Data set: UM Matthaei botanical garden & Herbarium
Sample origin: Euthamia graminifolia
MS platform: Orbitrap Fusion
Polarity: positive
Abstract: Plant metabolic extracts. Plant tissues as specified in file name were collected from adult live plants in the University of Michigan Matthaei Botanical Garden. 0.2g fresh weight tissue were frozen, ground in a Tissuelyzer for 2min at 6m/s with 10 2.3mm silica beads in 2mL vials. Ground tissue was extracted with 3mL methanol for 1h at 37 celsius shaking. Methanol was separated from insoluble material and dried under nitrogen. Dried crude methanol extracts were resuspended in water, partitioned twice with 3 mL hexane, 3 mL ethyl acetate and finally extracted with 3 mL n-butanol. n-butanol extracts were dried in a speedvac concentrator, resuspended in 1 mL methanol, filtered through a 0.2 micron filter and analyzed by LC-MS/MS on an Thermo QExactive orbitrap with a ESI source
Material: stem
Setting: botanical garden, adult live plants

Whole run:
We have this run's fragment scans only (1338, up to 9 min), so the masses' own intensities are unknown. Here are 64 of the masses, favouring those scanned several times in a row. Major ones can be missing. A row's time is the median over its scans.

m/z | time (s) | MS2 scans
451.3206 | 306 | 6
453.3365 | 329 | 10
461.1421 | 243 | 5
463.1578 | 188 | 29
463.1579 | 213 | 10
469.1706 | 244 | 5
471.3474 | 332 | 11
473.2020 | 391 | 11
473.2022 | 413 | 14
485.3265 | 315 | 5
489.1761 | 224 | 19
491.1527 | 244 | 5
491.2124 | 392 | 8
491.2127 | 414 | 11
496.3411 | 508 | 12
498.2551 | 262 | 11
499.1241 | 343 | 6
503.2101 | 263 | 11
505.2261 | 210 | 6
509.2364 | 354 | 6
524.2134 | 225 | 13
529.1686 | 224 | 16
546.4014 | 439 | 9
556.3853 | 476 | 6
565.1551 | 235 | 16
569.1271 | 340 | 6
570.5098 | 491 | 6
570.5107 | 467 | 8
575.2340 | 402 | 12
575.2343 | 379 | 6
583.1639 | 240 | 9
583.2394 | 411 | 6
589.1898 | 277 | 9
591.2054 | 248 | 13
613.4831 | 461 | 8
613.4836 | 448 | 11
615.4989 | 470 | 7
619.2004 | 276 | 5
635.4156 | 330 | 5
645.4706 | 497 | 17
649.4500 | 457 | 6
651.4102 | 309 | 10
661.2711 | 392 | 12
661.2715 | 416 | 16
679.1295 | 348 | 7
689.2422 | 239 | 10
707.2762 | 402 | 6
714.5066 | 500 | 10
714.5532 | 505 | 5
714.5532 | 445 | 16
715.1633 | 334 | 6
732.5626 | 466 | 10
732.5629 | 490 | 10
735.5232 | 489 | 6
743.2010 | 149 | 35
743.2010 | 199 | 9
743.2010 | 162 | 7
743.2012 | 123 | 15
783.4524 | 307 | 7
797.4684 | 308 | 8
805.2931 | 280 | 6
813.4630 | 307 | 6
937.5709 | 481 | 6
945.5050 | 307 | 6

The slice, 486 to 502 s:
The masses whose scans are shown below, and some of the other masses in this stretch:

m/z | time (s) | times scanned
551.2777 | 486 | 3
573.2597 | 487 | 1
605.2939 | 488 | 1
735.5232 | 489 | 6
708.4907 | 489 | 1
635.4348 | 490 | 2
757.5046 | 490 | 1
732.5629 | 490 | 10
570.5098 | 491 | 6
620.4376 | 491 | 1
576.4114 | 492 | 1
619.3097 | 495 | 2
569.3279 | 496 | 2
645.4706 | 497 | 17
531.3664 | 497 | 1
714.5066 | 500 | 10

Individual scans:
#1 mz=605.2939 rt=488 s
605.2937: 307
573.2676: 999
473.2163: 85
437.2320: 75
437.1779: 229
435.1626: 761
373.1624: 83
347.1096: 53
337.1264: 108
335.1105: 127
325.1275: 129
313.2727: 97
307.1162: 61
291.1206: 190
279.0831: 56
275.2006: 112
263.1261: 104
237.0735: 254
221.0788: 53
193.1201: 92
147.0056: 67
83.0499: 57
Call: Tentative composition C30H46NaO11+.
Peaks:
- 83.0499 C5H7O+
- 147.0056 C6H4NaO3+
- 193.1201 C10H18NaO2+
- 221.0788 C10H14NaO4+
- 237.0735 C10H14NaO5+
- 263.1261 C13H20NaO4+
- 275.2006 C18H27O2+
- 291.1206 C14H20NaO5+
- 307.1162 C14H20NaO6+
- 335.1105 C15H20NaO7+
- 337.1264 C15H22NaO7+
- 347.1096 C16H20NaO7+
- 373.1624 C19H26NaO6+
- 435.1626 C20H28NaO9+
- 437.1779 C20H30NaO9+
- 473.2163 C24H34NaO8+
- 573.2676 C29H42NaO10+
- 605.2937 C30H46NaO11+ (precursor)

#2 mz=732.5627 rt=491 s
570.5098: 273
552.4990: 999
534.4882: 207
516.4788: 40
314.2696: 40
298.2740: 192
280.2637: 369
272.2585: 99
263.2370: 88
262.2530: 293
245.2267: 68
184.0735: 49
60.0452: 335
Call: Likely formula C40H77NO10 ([M+H]+, ion C40H78NO10+). Likely class: Sphingolipids.
Peaks:
- 60.0452 C2H6NO+
- 245.2267 C18H29+
- 262.2530 C18H32N+
- 263.2370 C18H31O+
- 272.2585 C16H34NO2+
- 280.2637 C18H34NO+
- 298.2740 C18H36NO2+
- 314.2696 C18H36NO3+
- 534.4882 C34H64NO3+
- 552.4990 C34H66NO4+
- 570.5098 C34H68NO5+

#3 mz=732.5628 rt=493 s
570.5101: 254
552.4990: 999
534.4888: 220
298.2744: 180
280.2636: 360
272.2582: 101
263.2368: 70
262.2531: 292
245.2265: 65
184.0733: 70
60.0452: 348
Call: Likely formula C40H77NO10 ([M+H]+, ion C40H78NO10+). Likely class: Sphingolipids.
Peaks:
- 60.0452 C2H6NO+
- 245.2265 C18H29+
- 262.2531 C18H32N+
- 263.2368 C18H31O+
- 272.2582 C16H34NO2+
- 280.2636 C18H34NO+
- 298.2744 C18H36NO2+
- 534.4888 C34H64NO3+
- 552.4990 C34H66NO4+
- 570.5101 C34H68NO5+

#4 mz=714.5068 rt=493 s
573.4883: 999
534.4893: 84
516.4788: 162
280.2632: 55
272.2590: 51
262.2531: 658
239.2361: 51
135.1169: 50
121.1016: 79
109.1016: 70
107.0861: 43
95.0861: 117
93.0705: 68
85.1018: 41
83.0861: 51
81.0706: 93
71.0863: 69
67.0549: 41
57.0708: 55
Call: [M+H]+ of PE 34:3, C39H72NO8P (rule-based lipid annotation).
Peaks:
- 57.0708 C4H9+
- 67.0549 C5H7+
- 71.0863 C5H11+
- 81.0706 C6H9+
- 83.0861 C6H11+
- 85.1018 C6H13+
- 93.0705 C7H9+
- 95.0861 C7H11+
- 107.0861 C8H11+
- 109.1016 C8H13+
- 121.1016 C9H13+
- 135.1169 C10H15+
- 262.2531 C18H32N+
- 272.2590 C16H34NO2+
- 280.2632 C18H34NO+
- 516.4788 C34H62NO2+
- 534.4893 C34H64NO3+
- 573.4883 C37H65O4+

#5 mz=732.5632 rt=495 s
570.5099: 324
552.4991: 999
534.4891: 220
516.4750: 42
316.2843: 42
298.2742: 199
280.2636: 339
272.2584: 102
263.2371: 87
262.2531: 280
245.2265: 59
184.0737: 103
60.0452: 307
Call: Likely formula C40H77NO10 ([M+H]+, ion C40H78NO10+). Likely class: Sphingolipids.
Peaks:
- 60.0452 C2H6NO+
- 245.2265 C18H29+
- 262.2531 C18H32N+
- 263.2371 C18H31O+
- 272.2584 C16H34NO2+
- 280.2636 C18H34NO+
- 298.2742 C18H36NO2+
- 316.2843 C18H38NO3+
- 534.4891 C34H64NO3+
- 552.4991 C34H66NO4+
- 570.5099 C34H68NO5+

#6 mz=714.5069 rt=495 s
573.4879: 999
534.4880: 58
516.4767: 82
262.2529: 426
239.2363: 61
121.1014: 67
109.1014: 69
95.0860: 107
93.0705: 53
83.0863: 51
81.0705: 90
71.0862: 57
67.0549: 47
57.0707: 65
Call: Level 3: PE 34:3 | C39H72NO8P | [M+H]+. Sum composition; the individual chains are not resolved.
Peaks:
- 57.0707 C4H9+
- 67.0549 C5H7+
- 71.0862 C5H11+
- 81.0705 C6H9+
- 83.0863 C6H11+
- 93.0705 C7H9+
- 95.0860 C7H11+
- 109.1014 C8H13+
- 121.1014 C9H13+
- 262.2529 C18H32N+
- 516.4767 C34H62NO2+
- 534.4880 C34H64NO3+
- 573.4879 C37H65O4+

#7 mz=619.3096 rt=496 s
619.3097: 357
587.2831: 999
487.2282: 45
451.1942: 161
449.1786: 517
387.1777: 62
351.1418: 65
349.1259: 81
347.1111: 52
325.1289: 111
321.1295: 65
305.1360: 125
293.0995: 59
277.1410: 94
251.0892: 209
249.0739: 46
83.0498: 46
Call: Likely formula C31H48O11 ([M+Na]+, ion C31H48NaO11+).
Peaks:
- 83.0498 C5H7O+
- 249.0739 C11H14NaO5+
- 251.0892 C11H16NaO5+
- 277.1410 C14H22NaO4+
- 293.0995 C13H18NaO6+
- 305.1360 C15H22NaO5+
- 325.1289 C16H21O7+
- 347.1111 C16H20NaO7+
- 349.1259 C16H22NaO7+
- 351.1418 C16H24NaO7+
- 387.1777 C20H28NaO6+
- 449.1786 C21H30NaO9+
- 451.1942 C21H32NaO9+
- 587.2831 C30H44NaO10+
- 619.3097 C31H48NaO11+ (precursor)

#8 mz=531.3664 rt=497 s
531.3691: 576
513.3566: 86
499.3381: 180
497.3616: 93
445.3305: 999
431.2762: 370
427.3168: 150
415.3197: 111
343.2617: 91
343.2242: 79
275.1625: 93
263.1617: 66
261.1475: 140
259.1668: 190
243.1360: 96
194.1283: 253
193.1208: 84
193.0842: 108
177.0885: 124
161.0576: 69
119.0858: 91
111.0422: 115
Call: Tentative composition C30H52NaO6+.
Peaks:
- 111.0422 C4H8NaO2+
- 119.0858 C9H11+
- 161.0576 C8H10NaO2+
- 177.0885 C9H14NaO2+
- 193.0842 C9H14NaO3+
- 193.1208 C10H18NaO2+
- 243.1360 C14H20NaO2+
- 259.1668 C15H24NaO2+
- 261.1475 C14H22NaO3+
- 263.1617 C14H24NaO3+
- 275.1625 C15H24NaO3+
- 343.2242 C20H32NaO3+
- 343.2617 C21H36NaO2+
- 415.3197 C25H44NaO3+
- 431.2762 C24H40NaO5+
- 445.3305 C26H46NaO4+
- 513.3566 C30H50NaO5+
- 531.3691 C30H52NaO6+ (precursor)

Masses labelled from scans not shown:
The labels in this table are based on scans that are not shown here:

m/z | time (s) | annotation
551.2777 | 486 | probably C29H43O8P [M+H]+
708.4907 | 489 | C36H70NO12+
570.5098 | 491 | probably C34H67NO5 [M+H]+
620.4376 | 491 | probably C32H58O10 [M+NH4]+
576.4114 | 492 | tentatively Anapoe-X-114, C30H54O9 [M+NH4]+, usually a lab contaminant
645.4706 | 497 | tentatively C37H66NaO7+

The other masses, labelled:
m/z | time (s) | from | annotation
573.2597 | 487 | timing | probably [M+Na]+ of the molecule that gives 551.2777 (C29H43O8P)
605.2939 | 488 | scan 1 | tentatively C30H46NaO11+
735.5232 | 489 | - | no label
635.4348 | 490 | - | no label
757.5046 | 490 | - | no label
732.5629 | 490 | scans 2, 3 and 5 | probably C40H77NO10 [M+H]+
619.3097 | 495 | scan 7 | probably C31H48O11 [M+Na]+
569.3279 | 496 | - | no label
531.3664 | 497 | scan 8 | tentatively C30H52NaO6+
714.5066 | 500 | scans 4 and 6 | PE 34:3, C39H72NO8P [M+H]+

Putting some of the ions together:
- At 486 s, 2 masses probably come from one molecule, C29H43O8P: 551.2777 [M+H]+ and 573.2597 [M+Na]+.